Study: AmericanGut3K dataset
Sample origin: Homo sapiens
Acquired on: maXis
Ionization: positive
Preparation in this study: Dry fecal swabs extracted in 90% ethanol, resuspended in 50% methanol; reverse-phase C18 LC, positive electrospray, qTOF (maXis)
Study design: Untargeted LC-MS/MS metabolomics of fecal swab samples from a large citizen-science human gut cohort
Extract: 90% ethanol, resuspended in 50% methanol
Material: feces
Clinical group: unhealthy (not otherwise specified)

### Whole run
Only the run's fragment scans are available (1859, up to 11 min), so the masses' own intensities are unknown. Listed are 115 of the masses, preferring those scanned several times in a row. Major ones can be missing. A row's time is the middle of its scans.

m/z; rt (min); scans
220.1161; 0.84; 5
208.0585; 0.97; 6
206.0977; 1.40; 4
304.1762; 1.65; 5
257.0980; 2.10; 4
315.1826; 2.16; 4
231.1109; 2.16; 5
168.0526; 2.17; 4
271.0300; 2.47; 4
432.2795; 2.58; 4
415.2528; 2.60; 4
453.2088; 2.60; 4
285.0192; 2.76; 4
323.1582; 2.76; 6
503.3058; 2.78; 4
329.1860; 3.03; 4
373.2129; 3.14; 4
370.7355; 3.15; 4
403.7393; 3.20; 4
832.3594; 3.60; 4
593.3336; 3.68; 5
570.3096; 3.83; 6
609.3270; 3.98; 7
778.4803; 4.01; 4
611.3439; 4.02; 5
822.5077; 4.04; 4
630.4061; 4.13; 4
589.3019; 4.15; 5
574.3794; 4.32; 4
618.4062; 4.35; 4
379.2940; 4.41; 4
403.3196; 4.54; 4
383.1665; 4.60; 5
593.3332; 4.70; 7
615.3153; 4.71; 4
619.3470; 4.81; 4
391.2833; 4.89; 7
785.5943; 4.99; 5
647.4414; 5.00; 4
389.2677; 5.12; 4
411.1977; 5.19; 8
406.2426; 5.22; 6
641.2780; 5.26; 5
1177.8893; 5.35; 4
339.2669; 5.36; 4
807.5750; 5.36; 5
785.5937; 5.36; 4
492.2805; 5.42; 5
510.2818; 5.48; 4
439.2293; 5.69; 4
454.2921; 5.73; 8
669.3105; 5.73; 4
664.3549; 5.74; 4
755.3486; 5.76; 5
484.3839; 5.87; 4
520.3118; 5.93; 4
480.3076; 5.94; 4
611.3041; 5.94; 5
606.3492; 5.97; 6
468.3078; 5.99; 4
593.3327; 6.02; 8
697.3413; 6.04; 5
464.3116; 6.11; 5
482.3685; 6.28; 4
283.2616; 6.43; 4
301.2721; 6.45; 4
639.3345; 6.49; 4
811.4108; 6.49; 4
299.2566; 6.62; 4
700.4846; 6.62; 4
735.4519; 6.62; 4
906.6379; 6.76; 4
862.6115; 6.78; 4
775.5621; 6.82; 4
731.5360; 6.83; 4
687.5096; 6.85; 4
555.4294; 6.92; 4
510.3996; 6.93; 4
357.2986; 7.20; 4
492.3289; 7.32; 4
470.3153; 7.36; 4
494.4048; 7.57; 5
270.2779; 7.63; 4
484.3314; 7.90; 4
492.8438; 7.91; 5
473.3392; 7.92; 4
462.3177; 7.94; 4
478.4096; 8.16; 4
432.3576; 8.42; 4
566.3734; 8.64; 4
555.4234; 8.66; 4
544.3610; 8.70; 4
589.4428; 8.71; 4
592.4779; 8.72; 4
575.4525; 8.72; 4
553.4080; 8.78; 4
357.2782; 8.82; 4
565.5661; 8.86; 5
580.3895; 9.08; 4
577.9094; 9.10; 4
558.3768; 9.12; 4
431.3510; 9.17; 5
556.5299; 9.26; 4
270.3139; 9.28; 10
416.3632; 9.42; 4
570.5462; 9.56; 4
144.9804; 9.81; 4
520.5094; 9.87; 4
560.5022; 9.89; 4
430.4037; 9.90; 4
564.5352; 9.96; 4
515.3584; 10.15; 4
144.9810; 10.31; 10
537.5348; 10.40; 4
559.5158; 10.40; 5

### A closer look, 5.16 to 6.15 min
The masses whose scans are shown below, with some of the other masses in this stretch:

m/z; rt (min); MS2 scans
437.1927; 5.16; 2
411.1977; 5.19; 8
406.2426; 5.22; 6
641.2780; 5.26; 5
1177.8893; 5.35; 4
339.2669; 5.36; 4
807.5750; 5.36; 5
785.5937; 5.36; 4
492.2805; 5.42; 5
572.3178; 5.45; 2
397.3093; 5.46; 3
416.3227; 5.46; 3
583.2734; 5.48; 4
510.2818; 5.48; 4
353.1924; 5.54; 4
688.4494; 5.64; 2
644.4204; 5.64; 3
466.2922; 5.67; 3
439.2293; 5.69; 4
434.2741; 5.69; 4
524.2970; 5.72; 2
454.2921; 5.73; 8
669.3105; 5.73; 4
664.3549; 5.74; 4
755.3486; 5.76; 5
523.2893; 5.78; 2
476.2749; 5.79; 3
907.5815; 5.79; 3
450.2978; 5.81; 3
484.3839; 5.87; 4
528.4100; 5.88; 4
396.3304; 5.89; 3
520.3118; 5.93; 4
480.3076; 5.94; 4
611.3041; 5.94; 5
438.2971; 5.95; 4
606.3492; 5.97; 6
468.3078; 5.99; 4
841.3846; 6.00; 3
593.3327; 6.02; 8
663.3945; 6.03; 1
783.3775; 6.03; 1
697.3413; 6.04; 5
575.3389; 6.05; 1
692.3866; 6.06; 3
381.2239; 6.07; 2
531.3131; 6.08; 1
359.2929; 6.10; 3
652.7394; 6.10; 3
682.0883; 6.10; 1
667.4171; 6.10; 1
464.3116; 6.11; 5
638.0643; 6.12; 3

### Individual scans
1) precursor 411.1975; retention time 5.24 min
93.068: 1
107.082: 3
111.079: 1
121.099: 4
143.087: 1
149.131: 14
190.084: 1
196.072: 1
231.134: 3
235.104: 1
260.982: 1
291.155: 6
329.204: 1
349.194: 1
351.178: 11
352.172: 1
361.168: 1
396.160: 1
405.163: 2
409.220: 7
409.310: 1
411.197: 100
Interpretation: C19H32NaO8+; most likely C19H32O8 as [M+Na]+. No structure assigned. Estimated probability 0.95. Class: Carboxylic acids and derivatives.
Peak formulas, by exact mass: m/z 111.079 C7H11O+ | m/z 149.131 C11H17+ | m/z 231.134 C13H20NaO2+ | m/z 349.194 C18H30NaO5+ (CH2O3 lost) | m/z 351.178 C19H27O6+ | m/z 411.197 C19H32NaO8+ (precursor)

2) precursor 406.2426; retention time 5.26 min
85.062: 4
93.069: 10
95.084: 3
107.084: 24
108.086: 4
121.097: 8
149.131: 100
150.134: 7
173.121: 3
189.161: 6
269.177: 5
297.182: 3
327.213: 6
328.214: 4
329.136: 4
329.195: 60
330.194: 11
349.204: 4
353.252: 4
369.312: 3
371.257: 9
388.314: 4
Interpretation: Elutes with scan 1, and the two masses fit one molecule, C19H32O8, as [M+Na]+ there and [M+NH4]+ here. The ion is then C19H36NO8+.
Peak formulas, by exact mass: m/z 93.069 C7H9+ | m/z 107.084 C8H11+ | m/z 149.131 C11H17+ | m/z 189.161 C14H21+ | m/z 327.213 C18H31O5+ (CH5NO3 lost) | m/z 329.195 C17H29O6+ (C2H7NO2 lost)

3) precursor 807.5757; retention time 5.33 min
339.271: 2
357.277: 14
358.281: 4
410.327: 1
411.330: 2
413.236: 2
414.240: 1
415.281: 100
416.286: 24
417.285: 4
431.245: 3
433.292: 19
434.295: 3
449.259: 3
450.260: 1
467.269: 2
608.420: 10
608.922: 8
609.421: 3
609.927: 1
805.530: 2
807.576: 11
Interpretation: Ion formula C48H80NaO8+; adduct and structure open. Estimated probability 1.00. Class: Steroids and steroid derivatives.
Peak formulas, by exact mass: m/z 357.277 C24H37O2+ | m/z 807.576 C48H80NaO8+ (precursor)

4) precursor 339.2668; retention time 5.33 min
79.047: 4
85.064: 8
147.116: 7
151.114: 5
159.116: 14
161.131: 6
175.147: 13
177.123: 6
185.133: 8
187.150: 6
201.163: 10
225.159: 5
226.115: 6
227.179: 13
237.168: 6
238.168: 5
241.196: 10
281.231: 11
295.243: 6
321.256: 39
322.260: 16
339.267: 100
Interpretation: Tentative composition C24H35O+. Estimated probability 0.59.
Peak formulas, by exact mass: m/z 85.064 C5H9O+ | m/z 147.116 C11H15+ | m/z 159.116 C12H15+ | m/z 161.131 C12H17+ | m/z 175.147 C13H19+ | m/z 201.163 C15H21+ | m/z 225.159 C17H21+ | m/z 227.179 C17H23+ | m/z 321.256 C24H33+ (H2O lost) | m/z 339.267 C24H35O+ (precursor)

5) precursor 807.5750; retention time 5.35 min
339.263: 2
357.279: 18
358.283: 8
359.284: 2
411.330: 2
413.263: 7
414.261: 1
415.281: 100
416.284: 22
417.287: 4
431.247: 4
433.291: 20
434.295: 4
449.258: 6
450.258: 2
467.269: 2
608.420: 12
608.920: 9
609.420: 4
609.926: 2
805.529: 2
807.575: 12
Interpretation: Ion formula C48H80NaO8+; adduct and structure open. Estimated probability 1.00. Class: Steroids and steroid derivatives.
Peak formulas, by exact mass: m/z 357.279 C24H37O2+ | m/z 449.258 C27H38NaO4+ | m/z 807.575 C48H80NaO8+ (precursor)

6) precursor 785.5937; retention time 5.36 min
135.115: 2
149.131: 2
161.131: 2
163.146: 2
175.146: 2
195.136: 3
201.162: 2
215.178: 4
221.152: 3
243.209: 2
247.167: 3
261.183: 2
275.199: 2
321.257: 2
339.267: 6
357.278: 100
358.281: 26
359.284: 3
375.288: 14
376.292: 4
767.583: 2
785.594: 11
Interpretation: Ion formula C48H81O8+; adduct and structure open. Estimated probability 1.00. Class: Steroids and steroid derivatives.
Peak formulas, by exact mass: m/z 215.178 C16H23+ | m/z 339.267 C24H35O+ | m/z 357.278 C24H37O2+ | m/z 375.288 C24H39O3+ | m/z 785.594 C48H81O8+ (precursor)

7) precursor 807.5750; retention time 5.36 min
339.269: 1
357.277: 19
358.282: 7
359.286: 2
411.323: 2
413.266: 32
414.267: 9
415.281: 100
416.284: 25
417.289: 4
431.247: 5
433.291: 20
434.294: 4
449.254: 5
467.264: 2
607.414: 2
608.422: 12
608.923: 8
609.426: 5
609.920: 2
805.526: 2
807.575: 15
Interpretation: Ion formula C48H80NaO8+; adduct and structure open. Estimated probability 1.00. Class: Steroids and steroid derivatives.
Peak formulas, by exact mass: m/z 357.277 C24H37O2+ | m/z 431.247 C27H36NaO3+ | m/z 449.254 C25H37O7+ | m/z 807.575 C48H80NaO8+ (precursor)

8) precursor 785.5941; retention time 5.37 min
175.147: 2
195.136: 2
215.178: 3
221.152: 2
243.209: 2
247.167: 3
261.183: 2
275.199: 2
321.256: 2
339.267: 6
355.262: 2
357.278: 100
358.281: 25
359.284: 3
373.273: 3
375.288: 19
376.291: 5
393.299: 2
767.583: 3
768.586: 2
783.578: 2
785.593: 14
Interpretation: Ion formula C48H81O8+; adduct and structure open. Estimated probability 1.00. Class: Steroids and steroid derivatives.
Peak formulas, by exact mass: m/z 339.267 C24H35O+ | m/z 357.278 C24H37O2+ | m/z 375.288 C24H39O3+ | m/z 785.593 C48H81O8+ (precursor)

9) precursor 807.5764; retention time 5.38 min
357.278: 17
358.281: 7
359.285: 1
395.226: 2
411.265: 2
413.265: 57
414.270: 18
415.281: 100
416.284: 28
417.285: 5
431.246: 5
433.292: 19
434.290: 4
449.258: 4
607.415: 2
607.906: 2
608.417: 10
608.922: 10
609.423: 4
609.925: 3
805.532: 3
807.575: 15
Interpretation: Ion formula C48H80NaO8+; adduct and structure open. Estimated probability 1.00. Class: Steroids and steroid derivatives.
Peak formulas, by exact mass: m/z 357.278 C24H37O2+ | m/z 449.258 C27H38NaO4+ | m/z 807.575 C48H80NaO8+ (precursor)

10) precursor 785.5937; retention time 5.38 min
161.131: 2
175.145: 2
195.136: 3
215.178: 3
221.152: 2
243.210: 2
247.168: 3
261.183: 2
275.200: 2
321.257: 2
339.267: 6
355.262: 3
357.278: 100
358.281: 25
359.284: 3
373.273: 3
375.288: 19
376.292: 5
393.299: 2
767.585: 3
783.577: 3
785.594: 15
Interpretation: Ion formula C48H81O8+; adduct and structure open. Estimated probability 1.00. Class: Steroids and steroid derivatives.
Peak formulas, by exact mass: m/z 339.267 C24H35O+ | m/z 357.278 C24H37O2+ | m/z 375.288 C24H39O3+ | m/z 785.594 C48H81O8+ (precursor)

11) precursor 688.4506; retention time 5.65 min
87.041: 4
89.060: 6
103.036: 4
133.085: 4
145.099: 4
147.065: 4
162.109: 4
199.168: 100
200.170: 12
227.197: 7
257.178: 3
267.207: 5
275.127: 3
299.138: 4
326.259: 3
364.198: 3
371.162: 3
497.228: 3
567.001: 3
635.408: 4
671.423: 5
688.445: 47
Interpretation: C32H66NO14+; most likely C32H62O14 as [M+NH4]+. No structure assigned. Estimated probability 0.91. Class: Carboxylic acids and derivatives.
Peak formulas, by exact mass: m/z 89.060 C4H9O2+ | m/z 103.036 C4H7O3+ | m/z 133.085 C6H13O3+ | m/z 199.168 C12H23O2+ | m/z 227.197 C14H27O2+ | m/z 267.207 C20H27+ | m/z 299.138 C22H19O+ | m/z 688.445 C32H66NO14+ (precursor)
Chance of each structure for C32H62O14 [M+NH4]+: CCCCCCCCCC(=O)OCCOCCOCCOCCOCCOCCOCCOCCOCCOCCOCC(=O)O 50% | CCCCCCCCCC(=O)OCCOC(=O)COCCOCCOCCOCCOCCOCCOCCOCCOCCO (in silico) 5% | something else 45%

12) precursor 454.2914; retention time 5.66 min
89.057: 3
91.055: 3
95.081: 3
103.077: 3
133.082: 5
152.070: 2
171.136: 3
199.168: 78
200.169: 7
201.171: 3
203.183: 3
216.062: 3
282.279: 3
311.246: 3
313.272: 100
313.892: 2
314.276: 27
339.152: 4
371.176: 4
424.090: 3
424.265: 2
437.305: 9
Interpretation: Level 3: LPE 16:0 | C21H44NO7P | [M+H]+.
Peak formulas, by exact mass: m/z 199.168 C12H23O2+ | m/z 313.272 C19H37O3+

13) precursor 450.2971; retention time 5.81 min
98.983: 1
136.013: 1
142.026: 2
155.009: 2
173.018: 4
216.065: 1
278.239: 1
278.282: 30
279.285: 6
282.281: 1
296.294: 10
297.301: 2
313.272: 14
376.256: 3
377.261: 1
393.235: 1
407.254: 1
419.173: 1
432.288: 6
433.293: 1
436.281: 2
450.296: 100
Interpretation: Ion formula C22H45NO6P+; adduct and structure open. Estimated probability 0.97. Class: Glycerophospholipids.
Peak formulas, by exact mass: m/z 142.026 C2H9NO4P+ | m/z 155.009 C3H8O5P+ | m/z 173.018 C3H10O6P+ | m/z 278.282 C19H36N+ | m/z 296.294 C19H38NO+ | m/z 313.272 C19H37O3+ | m/z 376.256 C19H39NO4P+ (C3H6O2 lost) | m/z 432.288 C22H43NO5P+ (H2O lost) | m/z 436.281 C21H43NO6P+ (CH2 lost) | m/z 450.296 C22H45NO6P+ (precursor)

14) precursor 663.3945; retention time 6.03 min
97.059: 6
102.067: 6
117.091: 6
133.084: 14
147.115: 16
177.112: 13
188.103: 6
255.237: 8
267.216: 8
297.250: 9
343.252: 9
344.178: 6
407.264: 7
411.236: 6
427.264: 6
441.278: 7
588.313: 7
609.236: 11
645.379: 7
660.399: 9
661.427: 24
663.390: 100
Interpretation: Tentative composition C33H59O13+. A better scan would help confirm this.

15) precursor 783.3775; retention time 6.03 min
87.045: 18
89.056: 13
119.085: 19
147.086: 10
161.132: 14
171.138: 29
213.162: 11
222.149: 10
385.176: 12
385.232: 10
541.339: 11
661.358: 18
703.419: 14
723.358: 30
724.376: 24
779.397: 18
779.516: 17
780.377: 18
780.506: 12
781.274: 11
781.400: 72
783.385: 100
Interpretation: Neutral losses: C2H4O2 to 723.358, SO3 to 703.419. By mass alone: 171.138 C10H19O2+, 119.085 C9H11+. Formula: undetermined. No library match.

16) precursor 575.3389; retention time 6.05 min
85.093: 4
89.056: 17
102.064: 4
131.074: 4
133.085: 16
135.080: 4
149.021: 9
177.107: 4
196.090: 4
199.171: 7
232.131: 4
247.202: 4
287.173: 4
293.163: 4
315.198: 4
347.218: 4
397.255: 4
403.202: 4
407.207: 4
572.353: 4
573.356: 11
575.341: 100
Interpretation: Tentative composition C29H51O11+. A better scan would help confirm this.

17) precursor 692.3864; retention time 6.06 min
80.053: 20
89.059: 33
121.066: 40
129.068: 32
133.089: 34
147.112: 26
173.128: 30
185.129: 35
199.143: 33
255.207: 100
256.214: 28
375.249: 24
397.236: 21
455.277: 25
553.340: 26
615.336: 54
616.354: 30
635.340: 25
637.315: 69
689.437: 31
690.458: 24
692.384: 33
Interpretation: Tentative composition C33H58NO14+. A better scan would help confirm this. Estimated probability 0.75.
Peak formulas, by exact mass: m/z 89.059 C4H9O2+ | m/z 129.068 C10H9+ | m/z 185.129 C14H17+ | m/z 255.207 C19H27+ | m/z 375.249 C23H35O4+ | m/z 397.236 C18H37O9+ | m/z 455.277 C21H43O10+ | m/z 615.336 C31H51O12+ (C2H7NO2 lost) | m/z 616.354 C27H54NO14+ (C6H4 lost) | m/z 692.384 C33H58NO14+ (precursor)

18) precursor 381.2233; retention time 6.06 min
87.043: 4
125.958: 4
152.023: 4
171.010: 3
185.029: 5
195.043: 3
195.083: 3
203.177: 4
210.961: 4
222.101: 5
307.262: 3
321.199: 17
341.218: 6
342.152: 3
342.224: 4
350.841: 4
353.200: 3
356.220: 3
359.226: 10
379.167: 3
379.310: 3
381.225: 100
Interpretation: Tentative composition C19H34NaO6+. A better scan would help confirm this.

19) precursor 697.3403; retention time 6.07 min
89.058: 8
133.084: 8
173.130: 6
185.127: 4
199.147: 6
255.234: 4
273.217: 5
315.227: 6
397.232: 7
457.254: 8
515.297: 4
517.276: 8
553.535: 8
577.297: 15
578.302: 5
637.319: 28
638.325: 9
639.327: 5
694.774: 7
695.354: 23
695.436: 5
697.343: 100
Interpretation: Neutral losses: C2H4O2 to 637.319, C6H12O6 to 517.276. By mass alone: 89.058 C4H9O2+. Formula: undetermined. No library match.

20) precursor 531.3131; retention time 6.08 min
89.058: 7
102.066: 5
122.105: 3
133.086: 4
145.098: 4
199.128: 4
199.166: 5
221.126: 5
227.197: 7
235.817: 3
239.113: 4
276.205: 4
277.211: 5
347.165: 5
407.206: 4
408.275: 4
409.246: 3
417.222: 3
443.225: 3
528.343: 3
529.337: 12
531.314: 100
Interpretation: By mass alone: 89.058 C4H9O2+. Formula: undetermined. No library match.

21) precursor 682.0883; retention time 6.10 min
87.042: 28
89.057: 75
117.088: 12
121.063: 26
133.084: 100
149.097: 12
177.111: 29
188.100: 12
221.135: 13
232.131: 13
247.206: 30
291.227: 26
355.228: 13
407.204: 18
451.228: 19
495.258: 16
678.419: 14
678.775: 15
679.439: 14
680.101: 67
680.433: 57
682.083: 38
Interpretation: By mass alone: 89.057 C4H9O2+, 87.042 C4H7O2+. Formula: undetermined. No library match.

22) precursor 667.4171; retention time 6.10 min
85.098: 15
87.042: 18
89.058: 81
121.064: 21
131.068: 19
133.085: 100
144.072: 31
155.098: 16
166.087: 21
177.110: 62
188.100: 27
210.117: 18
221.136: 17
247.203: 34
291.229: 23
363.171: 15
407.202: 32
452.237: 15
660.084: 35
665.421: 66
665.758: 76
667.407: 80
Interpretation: By mass alone: 89.058 C4H9O2+, 87.042 C4H7O2+. Formula: undetermined. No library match.

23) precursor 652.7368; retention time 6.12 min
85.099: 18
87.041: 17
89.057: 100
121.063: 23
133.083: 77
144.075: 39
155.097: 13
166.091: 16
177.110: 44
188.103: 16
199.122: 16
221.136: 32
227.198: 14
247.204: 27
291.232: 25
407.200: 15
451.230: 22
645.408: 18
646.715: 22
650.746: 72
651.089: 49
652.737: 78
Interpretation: By mass alone: 89.057 C4H9O2+, 85.099 C6H13+. Formula: undetermined. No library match.

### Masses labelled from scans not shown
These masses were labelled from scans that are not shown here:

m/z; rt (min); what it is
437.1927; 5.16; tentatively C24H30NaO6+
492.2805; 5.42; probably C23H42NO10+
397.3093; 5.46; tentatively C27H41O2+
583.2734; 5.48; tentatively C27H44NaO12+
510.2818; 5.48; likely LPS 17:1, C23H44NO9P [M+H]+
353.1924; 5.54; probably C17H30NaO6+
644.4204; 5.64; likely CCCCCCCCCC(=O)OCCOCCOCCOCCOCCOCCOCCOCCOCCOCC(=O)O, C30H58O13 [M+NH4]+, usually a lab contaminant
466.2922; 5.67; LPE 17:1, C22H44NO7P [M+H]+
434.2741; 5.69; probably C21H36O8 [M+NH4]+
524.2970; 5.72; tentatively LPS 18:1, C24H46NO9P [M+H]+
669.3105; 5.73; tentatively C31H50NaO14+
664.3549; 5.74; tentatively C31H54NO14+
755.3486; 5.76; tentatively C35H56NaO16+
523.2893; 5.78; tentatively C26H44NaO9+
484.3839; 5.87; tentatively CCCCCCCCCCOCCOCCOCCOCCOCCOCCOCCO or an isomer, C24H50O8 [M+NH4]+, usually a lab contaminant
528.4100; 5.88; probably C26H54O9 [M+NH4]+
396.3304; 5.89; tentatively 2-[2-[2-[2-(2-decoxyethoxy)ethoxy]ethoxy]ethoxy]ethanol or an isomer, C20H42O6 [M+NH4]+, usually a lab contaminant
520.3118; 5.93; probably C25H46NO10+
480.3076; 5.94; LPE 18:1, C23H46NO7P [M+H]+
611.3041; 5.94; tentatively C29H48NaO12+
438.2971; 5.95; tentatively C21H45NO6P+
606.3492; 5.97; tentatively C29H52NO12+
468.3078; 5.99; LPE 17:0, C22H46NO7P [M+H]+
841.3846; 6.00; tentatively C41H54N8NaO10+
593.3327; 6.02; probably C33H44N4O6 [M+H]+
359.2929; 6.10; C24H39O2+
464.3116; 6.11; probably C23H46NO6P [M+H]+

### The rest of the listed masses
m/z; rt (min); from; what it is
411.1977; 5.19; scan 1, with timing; probably [M+Na]+ of the molecule that gives 406.2426 (C19H32O8)
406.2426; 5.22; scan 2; probably C19H32O8 [M+NH4]+
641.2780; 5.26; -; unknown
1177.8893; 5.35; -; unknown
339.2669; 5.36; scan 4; tentatively C24H35O+
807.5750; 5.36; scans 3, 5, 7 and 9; C48H80NaO8+
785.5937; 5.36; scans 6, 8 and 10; C48H81O8+
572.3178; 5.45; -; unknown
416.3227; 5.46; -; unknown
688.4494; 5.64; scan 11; probably C32H62O14 [M+NH4]+
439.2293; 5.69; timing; probably [M+Na]+ of the molecule that gives 434.2741 (C21H36O8)
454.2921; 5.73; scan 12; LPE 16:0, C21H44NO7P [M+H]+
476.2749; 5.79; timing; probably [M+Na]+ of the molecule that gives 454.2921 (LPE 16:0)
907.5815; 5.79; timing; probably [2M+H]+ of the molecule that gives 454.2921 (LPE 16:0)
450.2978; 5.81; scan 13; C22H45NO6P+
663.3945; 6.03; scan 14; tentatively C33H59O13+
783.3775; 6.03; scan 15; unknown
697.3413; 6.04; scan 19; unknown
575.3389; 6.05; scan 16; tentatively C29H51O11+
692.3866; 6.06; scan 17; tentatively C33H58NO14+
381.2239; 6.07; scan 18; tentatively C19H34NaO6+
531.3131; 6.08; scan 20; unknown
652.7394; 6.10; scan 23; unknown
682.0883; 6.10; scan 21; unknown
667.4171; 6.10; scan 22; unknown
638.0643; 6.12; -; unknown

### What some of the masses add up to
- At 5.22 min, 2 masses probably come from one molecule, C19H32O8: 406.2426 [M+NH4]+ and 411.1977 [M+Na]+.
- At 5.69 min, 2 masses probably come from one molecule, C21H36O8: 434.2741 [M+NH4]+ and 439.2293 [M+Na]+.
- At 5.73 min, 3 masses probably come from one molecule, LPE 16:0 (C21H44NO7P): 454.2921 [M+H]+, 476.2749 [M+Na]+ and 907.5815 [2M+H]+.